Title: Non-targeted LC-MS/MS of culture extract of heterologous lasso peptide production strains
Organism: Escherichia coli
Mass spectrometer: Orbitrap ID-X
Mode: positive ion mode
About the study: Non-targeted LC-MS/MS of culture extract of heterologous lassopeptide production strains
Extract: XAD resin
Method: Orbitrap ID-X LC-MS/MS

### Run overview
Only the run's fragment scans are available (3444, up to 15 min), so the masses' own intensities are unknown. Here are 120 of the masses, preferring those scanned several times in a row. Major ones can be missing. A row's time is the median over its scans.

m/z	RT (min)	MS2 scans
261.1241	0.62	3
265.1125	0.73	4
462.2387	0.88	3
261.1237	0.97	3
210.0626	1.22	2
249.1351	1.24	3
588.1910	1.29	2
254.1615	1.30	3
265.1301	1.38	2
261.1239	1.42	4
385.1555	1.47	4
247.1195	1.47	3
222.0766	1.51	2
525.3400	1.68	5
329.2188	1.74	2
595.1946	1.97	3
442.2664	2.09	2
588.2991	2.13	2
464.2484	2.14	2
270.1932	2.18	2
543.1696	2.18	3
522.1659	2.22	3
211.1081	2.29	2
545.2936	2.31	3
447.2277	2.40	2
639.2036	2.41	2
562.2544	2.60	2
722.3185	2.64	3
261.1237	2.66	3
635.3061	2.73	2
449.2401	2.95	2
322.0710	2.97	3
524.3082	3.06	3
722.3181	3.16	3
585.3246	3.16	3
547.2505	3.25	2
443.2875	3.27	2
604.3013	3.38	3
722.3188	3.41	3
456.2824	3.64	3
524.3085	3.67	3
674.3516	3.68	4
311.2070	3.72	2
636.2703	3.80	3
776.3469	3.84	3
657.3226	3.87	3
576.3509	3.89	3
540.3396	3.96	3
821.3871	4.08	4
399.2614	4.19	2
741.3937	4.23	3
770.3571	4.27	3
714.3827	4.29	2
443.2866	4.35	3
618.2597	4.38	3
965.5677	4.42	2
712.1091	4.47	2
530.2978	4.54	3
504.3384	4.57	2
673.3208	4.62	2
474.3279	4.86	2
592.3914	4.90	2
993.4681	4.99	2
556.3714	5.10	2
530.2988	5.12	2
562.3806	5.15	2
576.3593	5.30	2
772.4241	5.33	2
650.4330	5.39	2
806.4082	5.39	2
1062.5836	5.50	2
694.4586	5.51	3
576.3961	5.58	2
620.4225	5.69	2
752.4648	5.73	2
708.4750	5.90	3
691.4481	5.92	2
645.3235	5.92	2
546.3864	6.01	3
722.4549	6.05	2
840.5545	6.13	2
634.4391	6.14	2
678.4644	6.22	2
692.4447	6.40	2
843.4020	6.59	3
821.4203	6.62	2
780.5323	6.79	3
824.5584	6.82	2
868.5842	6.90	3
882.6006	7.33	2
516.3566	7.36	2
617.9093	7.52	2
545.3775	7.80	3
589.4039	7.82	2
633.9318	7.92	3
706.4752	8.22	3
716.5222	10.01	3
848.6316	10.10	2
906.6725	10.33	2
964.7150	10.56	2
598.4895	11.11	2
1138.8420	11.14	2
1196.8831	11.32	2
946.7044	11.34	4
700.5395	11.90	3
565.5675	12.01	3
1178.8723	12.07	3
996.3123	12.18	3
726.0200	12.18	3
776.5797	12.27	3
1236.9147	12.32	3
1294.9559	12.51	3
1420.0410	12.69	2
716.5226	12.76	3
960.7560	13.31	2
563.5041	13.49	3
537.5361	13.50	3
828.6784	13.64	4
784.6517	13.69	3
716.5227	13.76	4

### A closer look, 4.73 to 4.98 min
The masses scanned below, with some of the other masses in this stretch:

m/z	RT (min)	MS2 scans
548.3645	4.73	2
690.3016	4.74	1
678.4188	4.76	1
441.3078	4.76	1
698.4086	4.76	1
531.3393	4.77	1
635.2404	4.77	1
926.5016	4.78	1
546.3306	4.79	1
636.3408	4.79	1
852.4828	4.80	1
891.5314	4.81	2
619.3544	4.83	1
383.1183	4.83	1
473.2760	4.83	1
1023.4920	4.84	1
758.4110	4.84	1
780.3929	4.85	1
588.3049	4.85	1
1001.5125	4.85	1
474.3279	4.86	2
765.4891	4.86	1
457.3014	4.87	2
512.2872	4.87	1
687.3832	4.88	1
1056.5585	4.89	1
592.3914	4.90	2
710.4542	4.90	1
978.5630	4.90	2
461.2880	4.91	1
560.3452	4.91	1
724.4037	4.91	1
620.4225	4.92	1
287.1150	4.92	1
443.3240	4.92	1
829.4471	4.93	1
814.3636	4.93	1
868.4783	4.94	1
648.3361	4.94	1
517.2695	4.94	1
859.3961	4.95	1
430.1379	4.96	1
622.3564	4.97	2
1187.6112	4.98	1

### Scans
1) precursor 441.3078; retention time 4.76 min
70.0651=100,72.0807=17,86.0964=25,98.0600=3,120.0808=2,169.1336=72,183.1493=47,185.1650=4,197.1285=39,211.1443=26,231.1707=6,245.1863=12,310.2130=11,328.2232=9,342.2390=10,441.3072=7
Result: Likely formula C22H40N4O5 ([M+H]+, ion C22H41N4O5+). Estimated probability 1.00.
Annotated peaks: 70.0651: C4H8N+; 72.0807: C4H10N+; 86.0964: C5H12N+; 169.1336: C9H17N2O+; 183.1493: C10H19N2O+; 197.1285: C10H17N2O2+; 211.1443: C11H19N2O2+; 231.1707: C11H23N2O3+; 245.1863: C12H25N2O3+ (loss of C10H16N2O2); 310.2130: C16H28N3O3+ (loss of C6H13NO2); 328.2232: C16H30N3O4+ (loss of C6H11NO); 342.2390: C17H32N3O4+ (loss of C5H9NO); 441.3072: C22H41N4O5+ precursor

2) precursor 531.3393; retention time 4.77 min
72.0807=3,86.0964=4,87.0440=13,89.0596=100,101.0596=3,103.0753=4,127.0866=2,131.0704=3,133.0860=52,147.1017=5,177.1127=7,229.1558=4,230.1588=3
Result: The ion is C24H51O12+. Estimated probability 0.99.
Annotated peaks: 87.0440: C4H7O2+; 89.0596: C4H9O2+; 103.0753: C5H11O2+; 147.1017: C7H15O3+; 177.1127: C8H17O4+

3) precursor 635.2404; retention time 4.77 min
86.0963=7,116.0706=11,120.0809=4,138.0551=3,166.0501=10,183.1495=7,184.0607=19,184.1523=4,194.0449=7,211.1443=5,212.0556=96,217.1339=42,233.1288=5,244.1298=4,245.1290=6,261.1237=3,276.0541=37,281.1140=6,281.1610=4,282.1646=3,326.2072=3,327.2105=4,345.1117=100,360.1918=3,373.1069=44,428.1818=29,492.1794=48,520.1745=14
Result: Likely formula C29H38N4O10S ([M+H]+, ion C29H39N4O10S+). Estimated probability 0.95.
Annotated peaks: 86.0963: C5H12N+; 116.0706: C5H10NO2+; 120.0809: C8H10N+; 166.0501: C8H8NO3+; 183.1495: C10H19N2O+; 184.0607: C8H10NO4+; 194.0449: C9H8NO4+; 211.1443: C11H19N2O2+; 212.0556: C9H10NO5+; 217.1339: C13H17N2O+; 233.1288: C13H17N2O2+; 245.1290: C14H17N2O2+; 276.0541: C10H14NO6S+; 281.1140: C13H17N2O5+; 373.1069: C15H21N2O7S+; 428.1818: C22H26N3O6+; 492.1794: C23H30N3O7S+ (loss of C6H9NO3); 520.1745: C24H30N3O8S+ (loss of C5H9NO2)

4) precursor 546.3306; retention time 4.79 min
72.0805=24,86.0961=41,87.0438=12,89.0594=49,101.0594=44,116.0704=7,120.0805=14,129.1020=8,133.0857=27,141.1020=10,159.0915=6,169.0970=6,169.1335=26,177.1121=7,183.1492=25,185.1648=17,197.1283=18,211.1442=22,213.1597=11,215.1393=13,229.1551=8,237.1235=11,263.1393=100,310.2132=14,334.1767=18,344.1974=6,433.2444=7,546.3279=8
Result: Likely formula C28H43N5O6 ([M+H]+, ion C28H44N5O6+). Estimated probability 0.98. Class: Polypeptides.
Annotated peaks: 72.0805: C4H10N+; 86.0961: C5H12N+; 87.0438: C4H7O2+; 101.0594: C5H9O2+; 116.0704: C5H10NO2+; 120.0805: C8H10N+; 129.1020: C6H13N2O+; 141.1020: C7H13N2O+; 159.0915: C10H11N2+; 169.0970: C8H13N2O2+; 169.1335: C9H17N2O+; 183.1492: C10H19N2O+; 185.1648: C10H21N2O+; 197.1283: C10H17N2O2+; 211.1442: C11H19N2O2+; 213.1597: C11H21N2O2+; 215.1393: C10H19N2O3+; 229.1551: C11H21N2O3+; 237.1235: C12H17N2O3+; 263.1393: C14H19N2O3+; 310.2132: C16H28N3O3+; 334.1767: C17H24N3O4+; 344.1974: C19H26N3O3+; 433.2444: C22H33N4O5+ (loss of C6H11NO); 546.3279: C28H44N5O6+ precursor

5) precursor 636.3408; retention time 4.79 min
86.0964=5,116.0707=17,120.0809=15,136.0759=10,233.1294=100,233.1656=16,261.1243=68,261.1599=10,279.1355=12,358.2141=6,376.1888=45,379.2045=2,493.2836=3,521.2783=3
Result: Likely formula C34H45N5O7 ([M+H]+, ion C34H46N5O7+). Estimated probability 1.00.
Annotated peaks: 86.0964: C5H12N+; 116.0707: C5H10NO2+; 120.0809: C8H10N+; 136.0759: C8H10NO+; 233.1294: C13H17N2O2+; 233.1656: C14H21N2O+; 261.1243: C14H17N2O3+; 261.1599: C15H21N2O2+; 279.1355: C17H17N3O+•
Candidates for C34H45N5O7 [M+H]+, with the chance of each: CC(C)CC(NC(=O)C(N)Cc1ccccc1)C(=O)N1CCCC1C(=O)NC(Cc1ccc(O)cc1)C(=O)N1CCCC1C(=O)O (in silico) 6%; CCC(C)C(NC(=O)C(N)Cc1ccccc1)C(=O)N1CCCC1C(=O)NC(Cc1ccc(O)cc1)C(=O)N1CCCC1C(=O)O (in silico) 5%; none of these 89%

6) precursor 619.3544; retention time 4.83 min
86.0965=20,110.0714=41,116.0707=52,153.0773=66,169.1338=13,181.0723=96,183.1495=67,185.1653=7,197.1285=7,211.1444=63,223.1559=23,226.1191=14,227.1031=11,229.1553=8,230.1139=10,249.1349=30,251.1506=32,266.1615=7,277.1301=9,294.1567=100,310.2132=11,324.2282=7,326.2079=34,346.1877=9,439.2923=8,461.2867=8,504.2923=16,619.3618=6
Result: Likely formula C29H46N8O7 ([M+H]+, ion C29H47N8O7+). Estimated probability 0.96.
Annotated peaks: 86.0965: C5H12N+; 110.0714: C5H8N3+; 116.0707: C5H10NO2+; 153.0773: C6H9N4O+; 169.1338: C9H17N2O+; 181.0723: C7H9N4O2+; 183.1495: C10H19N2O+; 185.1653: C10H21N2O+; 197.1285: C10H17N2O2+; 211.1444: C11H19N2O2+; 223.1559: C11H19N4O+; 226.1191: C10H16N3O3+; 229.1553: C11H21N2O3+; 249.1349: C12H17N4O2+; 251.1506: C12H19N4O2+; 266.1615: C12H20N5O2+; 277.1301: C13H17N4O3+; 294.1567: C13H20N5O3+; 310.2132: C16H28N3O3+; 324.2282: C17H30N3O3+; 439.2923: C23H35N8O+ (loss of C6H12O6); 461.2867: C23H37N6O4+ (loss of C6H10N2O3); 504.2923: C24H38N7O5+ (loss of C5H9NO2); 619.3618: C29H47N8O7+ precursor

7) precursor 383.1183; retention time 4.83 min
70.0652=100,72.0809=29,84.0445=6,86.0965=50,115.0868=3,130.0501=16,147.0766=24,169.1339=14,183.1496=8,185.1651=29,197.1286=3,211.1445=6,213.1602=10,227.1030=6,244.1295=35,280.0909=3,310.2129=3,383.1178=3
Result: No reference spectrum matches. No confident formula. Fragments with one fitting formula: 169.1339 C9H17N2O+, 147.0766 C5H11N2O3+, 130.0501 C5H8NO3+, 86.0965 C5H12N+, 84.0445 C4H6NO+, 72.0809 C4H10N+, 70.0652 C4H8N+.

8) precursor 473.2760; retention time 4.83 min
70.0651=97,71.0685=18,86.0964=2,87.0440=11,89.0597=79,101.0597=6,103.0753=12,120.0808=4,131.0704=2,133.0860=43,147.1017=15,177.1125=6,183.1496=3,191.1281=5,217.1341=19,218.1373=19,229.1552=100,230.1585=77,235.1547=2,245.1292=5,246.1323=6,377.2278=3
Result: The ion is C25H37N4O5+. Estimated probability 1.00.
Annotated peaks: 70.0651: C4H8N+; 87.0440: C4H7O2+; 101.0597: C5H9O2+; 103.0753: C5H11O2+; 120.0808: C8H10N+; 147.1017: C7H15O3+; 191.1281: C9H19O4+; 217.1341: C13H17N2O+; 229.1552: C11H21N2O3+; 245.1292: C14H17N2O2+

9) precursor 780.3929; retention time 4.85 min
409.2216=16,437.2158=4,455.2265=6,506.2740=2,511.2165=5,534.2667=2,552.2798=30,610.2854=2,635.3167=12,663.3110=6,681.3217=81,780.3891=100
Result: Likely formula C37H55N7O10 ([M+Na]+, ion C37H55N7NaO10+). Estimated probability 0.99.
Candidates for C37H55N7O10 [M+Na]+, with the chance of each: CC(NC(=O)C(N)C(C)C)C(=O)N1CCCC1C(=O)NC(Cc1ccccc1)C(=O)N1CCCC1C(=O)NC(CCC(=O)O)C(=O)NC(C(=O)O)C(C)C (in silico) 21%; none of these 79%

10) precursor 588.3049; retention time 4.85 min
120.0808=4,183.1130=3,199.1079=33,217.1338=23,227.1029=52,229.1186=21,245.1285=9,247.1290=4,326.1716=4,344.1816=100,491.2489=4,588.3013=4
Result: Likely formula C29H41N5O8 ([M+H]+, ion C29H42N5O8+). Estimated probability 0.99.
Annotated peaks: 120.0808: C8H10N+; 199.1079: C9H15N2O3+; 217.1338: C13H17N2O+; 227.1029: C10H15N2O4+; 229.1186: C10H17N2O4+; 245.1285: C14H17N2O2+; 247.1290: C10H19N2O5+; 326.1716: C15H24N3O5+; 344.1816: C15H26N3O6+; 588.3013: C29H42N5O8+ precursor
Candidates for C29H41N5O8 [M+H]+, with the chance of each: CC(C)C(NC(=O)C(CCC(=O)O)NC(=O)C1CCCN1C(=O)C(Cc1ccccc1)NC(=O)C1CCCN1)C(=O)O (in silico) 18%; CC(C)C(NC(=O)C(CCC(=O)O)NC(=O)C1CCCN1C(=O)C1CCCN1C(=O)C(N)Cc1ccccc1)C(=O)O (in silico) 3%; none of these 79%

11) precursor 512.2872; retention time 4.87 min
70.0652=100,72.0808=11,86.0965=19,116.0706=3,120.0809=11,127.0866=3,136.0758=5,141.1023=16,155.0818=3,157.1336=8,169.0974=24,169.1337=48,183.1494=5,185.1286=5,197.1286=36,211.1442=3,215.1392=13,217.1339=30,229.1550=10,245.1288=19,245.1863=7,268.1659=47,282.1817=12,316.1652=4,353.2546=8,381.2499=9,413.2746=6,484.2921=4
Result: Likely formula C27H37N5O5 ([M+H]+, ion C27H38N5O5+). Estimated probability 0.97.
Annotated peaks: 70.0652: C4H8N+; 72.0808: C4H10N+; 86.0965: C5H12N+; 120.0809: C8H10N+; 136.0758: C8H10NO+; 141.1023: C7H13N2O+; 157.1336: C8H17N2O+; 169.0974: C8H13N2O2+; 169.1337: C9H17N2O+; 183.1494: C10H19N2O+; 185.1286: C9H17N2O2+; 197.1286: C10H17N2O2+; 215.1392: C10H19N2O3+; 217.1339: C13H17N2O+; 229.1550: C11H21N2O3+; 245.1288: C14H17N2O2+; 245.1863: C12H25N2O3+; 268.1659: C13H22N3O3+; 282.1817: C14H24N3O3+; 353.2546: C18H33N4O3+ (loss of C9H5NO2); 381.2499: C19H33N4O4+ (loss of C8H5NO)
Candidates for C27H37N5O5 [M+H]+, with the chance of each: CC1NC(=O)C(C(C)C)NC(=O)C2CCCN2C(=O)C(Cc2ccccc2)NC(=O)C2CCCN2C1=O (in silico) 15%; none of these 85%

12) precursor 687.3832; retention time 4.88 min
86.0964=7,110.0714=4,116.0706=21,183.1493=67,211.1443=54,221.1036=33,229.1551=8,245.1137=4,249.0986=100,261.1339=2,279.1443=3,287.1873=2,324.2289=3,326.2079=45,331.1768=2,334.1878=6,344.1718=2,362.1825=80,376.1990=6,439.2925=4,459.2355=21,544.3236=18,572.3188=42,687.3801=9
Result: Likely formula C33H50N8O8 ([M+H]+, ion C33H51N8O8+). Estimated probability 0.97. Class: Polypeptides.
Annotated peaks: 86.0964: C5H12N+; 110.0714: C5H8N3+; 116.0706: C5H10NO2+; 183.1493: C10H19N2O+; 211.1443: C11H19N2O2+; 221.1036: C10H13N4O2+; 229.1551: C11H21N2O3+; 249.0986: C11H13N4O3+; 334.1878: C16H24N5O3+; 376.1990: C18H26N5O4+; 544.3236: C27H42N7O5+ (loss of C6H9NO3); 572.3188: C28H42N7O6+ (loss of C5H9NO2); 687.3801: C33H51N8O8+ precursor
Candidates for C33H50N8O8 [M+H]+, with the chance of each: CC(C)CC(NC(=O)C1CCCN1C(=O)C(CC(C)C)NC(=O)C(Cc1cnc[nH]1)NC(=O)C1CCC(=O)N1)C(=O)N1CCCC1C(=O)O (in silico) 7%; CCC(C)C(NC(=O)C1CCCN1C(=O)C(CC(C)C)NC(=O)C(Cc1cnc[nH]1)NC(=O)C1CCC(=O)N1)C(=O)N1CCCC1C(=O)O (in silico) 5%; none of these 88%

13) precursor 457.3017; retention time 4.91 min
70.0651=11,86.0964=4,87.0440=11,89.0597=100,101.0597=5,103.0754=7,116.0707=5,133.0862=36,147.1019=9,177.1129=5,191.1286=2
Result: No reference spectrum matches. Tentative formulas, best first: C22H41N4O6+, score 0.14. Fragments with one fitting formula: 147.1019 C7H15O3+, 103.0754 C5H11O2+, 101.0597 C5H9O2+, 89.0597 C4H9O2+, 87.0440 C4H7O2+, 70.0651 C4H8N+.

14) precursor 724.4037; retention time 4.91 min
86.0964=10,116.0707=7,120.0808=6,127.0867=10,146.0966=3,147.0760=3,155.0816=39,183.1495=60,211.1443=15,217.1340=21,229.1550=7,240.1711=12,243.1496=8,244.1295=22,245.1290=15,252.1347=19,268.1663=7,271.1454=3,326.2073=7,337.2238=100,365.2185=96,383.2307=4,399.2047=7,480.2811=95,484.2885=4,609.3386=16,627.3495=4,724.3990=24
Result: Likely formula C37H53N7O8 ([M+H]+, ion C37H54N7O8+). Estimated probability 0.95.
Annotated peaks: 86.0964: C5H12N+; 116.0707: C5H10NO2+; 120.0808: C8H10N+; 127.0867: C6H11N2O+; 155.0816: C7H11N2O2+; 183.1495: C10H19N2O+; 211.1443: C11H19N2O2+; 217.1340: C13H17N2O+; 229.1550: C11H21N2O3+; 240.1711: C12H22N3O2+; 243.1496: C15H19N2O+; 245.1290: C14H17N2O2+; 252.1347: C12H18N3O3+; 268.1663: C13H22N3O3+; 480.2811: C23H38N5O6+; 609.3386: C32H45N6O6+ (loss of C5H9NO2); 724.3990: C37H54N7O8+ precursor
Candidates for C37H53N7O8 [M+H]+, with the chance of each: CCC(C)C(NC(=O)C1CCCN1C(=O)CNC(=O)C1CCCN1C(=O)C(Cc1ccccc1)NC(=O)C1CCCN1)C(=O)N1CCCC1C(=O)O (in silico) 15%; CC(C)CC(NC(=O)C1CCCN1C(=O)CNC(=O)C1CCCN1C(=O)C(Cc1ccccc1)NC(=O)C1CCCN1)C(=O)N1CCCC1C(=O)O (in silico) 3%; none of these 82%

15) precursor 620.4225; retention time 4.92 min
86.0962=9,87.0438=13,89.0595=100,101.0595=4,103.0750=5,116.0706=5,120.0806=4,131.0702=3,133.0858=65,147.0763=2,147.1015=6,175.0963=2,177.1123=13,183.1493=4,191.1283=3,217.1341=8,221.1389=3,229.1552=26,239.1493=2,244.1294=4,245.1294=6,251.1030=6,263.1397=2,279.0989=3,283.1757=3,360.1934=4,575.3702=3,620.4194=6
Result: Likely formula C28H58O13 ([M+NH4]+, ion C28H62NO13+). Estimated probability 0.91.
Annotated peaks: 87.0438: C4H7O2+; 89.0595: C4H9O2+; 103.0750: C5H11O2+; 147.1015: C7H15O3+; 177.1123: C8H17O4+; 620.4194: C28H62NO13+ precursor

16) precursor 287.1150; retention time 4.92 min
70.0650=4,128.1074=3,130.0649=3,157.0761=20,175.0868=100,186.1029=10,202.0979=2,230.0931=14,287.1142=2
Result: Likely formula C14H14N4O3 ([M+H]+, ion C14H15N4O3+). Estimated probability 0.92.
Annotated peaks: 157.0761: C10H9N2+ (loss of C4H6N2O3); 175.0868: C10H11N2O+ (loss of C4H4N2O2); 186.1029: C11H12N3+ (loss of C3H3NO3); 230.0931: C12H12N3O2+ (loss of C2H3NO); 287.1142: C14H15N4O3+ precursor
Candidates for C14H14N4O3 [M+H]+, with the chance of each: 10-(methoxymethyl)-7,8-dimethylbenzo[g]pteridine-2,4-dione, COCn1c2nc(=O)[nH]c(=O)c-2nc2cc(C)c(C)cc21 32%; 10-(2-hydroxyethyl)-7,8-dimethylbenzo[g]pteridine-2,4-dione, Cc1cc2nc3c(=O)[nH]c(=O)nc-3n(CCO)c2cc1C 8%; COCn1c(=O)nc(O)c2nc3cc(C)c(C)cc3nc21 (in silico) 4%; Cc1cc2c(cc1C)[n+]([O-])c1c(=O)n(C)c(=O)nc-1n2C 3%; none of these 53%

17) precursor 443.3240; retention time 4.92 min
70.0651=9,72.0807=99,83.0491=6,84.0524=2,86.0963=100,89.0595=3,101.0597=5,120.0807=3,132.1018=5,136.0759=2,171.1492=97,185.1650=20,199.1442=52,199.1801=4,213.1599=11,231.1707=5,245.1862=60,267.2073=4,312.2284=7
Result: Likely formula C22H42N4O5 ([M+H]+, ion C22H43N4O5+). Estimated probability 1.00.
Annotated peaks: 70.0651: C4H8N+; 72.0807: C4H10N+; 83.0491: C5H7O+; 86.0963: C5H12N+; 101.0597: C5H9O2+; 132.1018: C6H14NO2+; 171.1492: C9H19N2O+; 185.1650: C10H21N2O+; 199.1442: C10H19N2O2+; 199.1801: C11H23N2O+; 213.1599: C11H21N2O2+; 231.1707: C11H23N2O3+; 245.1862: C12H25N2O3+ (loss of C10H18N2O2); 312.2284: C16H30N3O3+ (loss of C6H13NO2)

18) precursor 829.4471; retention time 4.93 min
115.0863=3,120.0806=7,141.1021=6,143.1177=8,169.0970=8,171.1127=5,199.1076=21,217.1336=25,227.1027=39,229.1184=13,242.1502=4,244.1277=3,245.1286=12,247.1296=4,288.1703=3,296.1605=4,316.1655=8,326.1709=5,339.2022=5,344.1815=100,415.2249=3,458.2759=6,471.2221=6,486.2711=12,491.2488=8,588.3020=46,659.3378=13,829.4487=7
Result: Likely formula C40H60N8O11 ([M+H]+, ion C40H61N8O11+). Estimated probability 0.93.
Annotated peaks: 120.0806: C8H10N+; 141.1021: C7H13N2O+; 143.1177: C7H15N2O+; 169.0970: C8H13N2O2+; 171.1127: C8H15N2O2+; 199.1076: C9H15N2O3+; 217.1336: C13H17N2O+; 227.1027: C10H15N2O4+; 229.1184: C10H17N2O4+; 242.1502: C11H20N3O3+; 245.1286: C14H17N2O2+; 316.1655: C17H22N3O3+; 588.3020: C29H42N5O8+; 829.4487: C40H61N8O11+ precursor

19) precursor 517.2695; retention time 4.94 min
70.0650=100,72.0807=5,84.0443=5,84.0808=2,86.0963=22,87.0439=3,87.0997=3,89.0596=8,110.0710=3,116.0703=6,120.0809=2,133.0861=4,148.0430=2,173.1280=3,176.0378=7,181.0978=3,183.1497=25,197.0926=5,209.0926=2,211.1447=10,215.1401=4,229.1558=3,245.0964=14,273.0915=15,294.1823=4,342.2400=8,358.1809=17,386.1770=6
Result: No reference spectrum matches. No confident formula. Fragments with one fitting formula: 116.0703 C5H10NO2+, 89.0596 C4H9O2+, 86.0963 C5H12N+, 84.0443 C4H6NO+, 70.0650 C4H8N+.

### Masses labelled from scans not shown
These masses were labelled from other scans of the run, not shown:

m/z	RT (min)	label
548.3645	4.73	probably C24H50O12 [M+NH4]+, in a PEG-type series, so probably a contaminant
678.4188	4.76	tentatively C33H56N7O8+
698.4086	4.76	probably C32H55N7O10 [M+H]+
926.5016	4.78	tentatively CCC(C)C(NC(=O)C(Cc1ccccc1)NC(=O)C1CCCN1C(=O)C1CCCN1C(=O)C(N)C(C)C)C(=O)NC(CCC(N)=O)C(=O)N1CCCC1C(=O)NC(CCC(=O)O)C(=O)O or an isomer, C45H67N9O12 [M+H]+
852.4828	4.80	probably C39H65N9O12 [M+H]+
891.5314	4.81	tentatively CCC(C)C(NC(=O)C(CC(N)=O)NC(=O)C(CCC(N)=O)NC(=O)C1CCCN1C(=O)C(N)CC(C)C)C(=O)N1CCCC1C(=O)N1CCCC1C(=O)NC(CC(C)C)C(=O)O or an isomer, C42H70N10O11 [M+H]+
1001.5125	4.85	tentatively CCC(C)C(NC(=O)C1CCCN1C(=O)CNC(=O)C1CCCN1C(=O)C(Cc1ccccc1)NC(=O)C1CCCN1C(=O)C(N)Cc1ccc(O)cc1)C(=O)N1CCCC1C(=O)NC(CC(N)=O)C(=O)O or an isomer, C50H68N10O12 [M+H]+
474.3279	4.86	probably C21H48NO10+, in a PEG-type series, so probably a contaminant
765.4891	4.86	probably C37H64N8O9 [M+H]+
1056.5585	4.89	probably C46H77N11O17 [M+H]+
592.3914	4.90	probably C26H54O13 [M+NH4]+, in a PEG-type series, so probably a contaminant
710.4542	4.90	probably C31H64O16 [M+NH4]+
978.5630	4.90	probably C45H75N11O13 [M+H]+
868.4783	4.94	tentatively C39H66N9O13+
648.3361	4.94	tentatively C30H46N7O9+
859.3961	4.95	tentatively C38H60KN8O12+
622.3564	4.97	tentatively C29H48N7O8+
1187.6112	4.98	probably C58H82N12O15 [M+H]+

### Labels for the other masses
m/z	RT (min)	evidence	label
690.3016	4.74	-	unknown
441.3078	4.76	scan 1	probably C22H40N4O5 [M+H]+
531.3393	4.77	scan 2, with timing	probably [M+H]+ of the molecule that gives 548.3645 (C24H50O12), in a PEG-type series, so probably a contaminant
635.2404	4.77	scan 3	probably C29H38N4O10S [M+H]+
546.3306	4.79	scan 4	probably C28H43N5O6 [M+H]+
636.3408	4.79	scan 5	probably C34H45N5O7 [M+H]+
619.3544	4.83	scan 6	probably C29H46N8O7 [M+H]+
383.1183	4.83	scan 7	unknown
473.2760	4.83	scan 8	C25H37N4O5+
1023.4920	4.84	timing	probably [M+Na]+ of the molecule that gives 1001.5125 (C50H68N10O12)
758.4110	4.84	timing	probably [M+H]+ of the molecule that gives 780.3929 (C37H55N7O10)
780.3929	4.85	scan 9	probably C37H55N7O10 [M+Na]+
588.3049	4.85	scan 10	probably C29H41N5O8 [M+H]+
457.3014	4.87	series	probably a PEG-type polymer or detergent, one of a series with steps of C2H4O
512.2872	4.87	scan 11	probably C27H37N5O5 [M+H]+
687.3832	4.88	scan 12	probably C33H50N8O8 [M+H]+
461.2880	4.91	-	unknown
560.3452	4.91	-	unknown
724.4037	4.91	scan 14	probably C37H53N7O8 [M+H]+
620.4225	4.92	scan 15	probably C28H58O13 [M+NH4]+
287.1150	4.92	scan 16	probably C14H14N4O3 [M+H]+
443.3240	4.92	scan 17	probably C22H42N4O5 [M+H]+
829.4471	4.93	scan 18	probably C40H60N8O11 [M+H]+
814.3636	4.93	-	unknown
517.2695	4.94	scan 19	unknown
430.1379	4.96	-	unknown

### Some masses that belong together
- At 4.73 min, 2 masses probably come from one molecule, C24H50O12, in a PEG-type series, so probably a contaminant: 548.3645 [M+NH4]+ and 531.3393 [M+H]+.
- At 4.85 min, 2 masses probably come from one molecule, C37H55N7O10: 780.3929 [M+Na]+ and 758.4110 [M+H]+.
- At 4.85 min, 2 masses probably come from one molecule, tentatively CCC(C)C(NC(=O)C1CCCN1C(=O)CNC(=O)C1CCCN1C(=O)C(Cc1ccccc1)NC(=O)C1CCCN1C(=O)C(N)Cc1ccc(O)cc1)C(=O)N1CCCC1C(=O)NC(CC(N)=O)C(=O)O or an isomer (C50H68N10O12): 1001.5125 [M+H]+ and 1023.4920 [M+Na]+.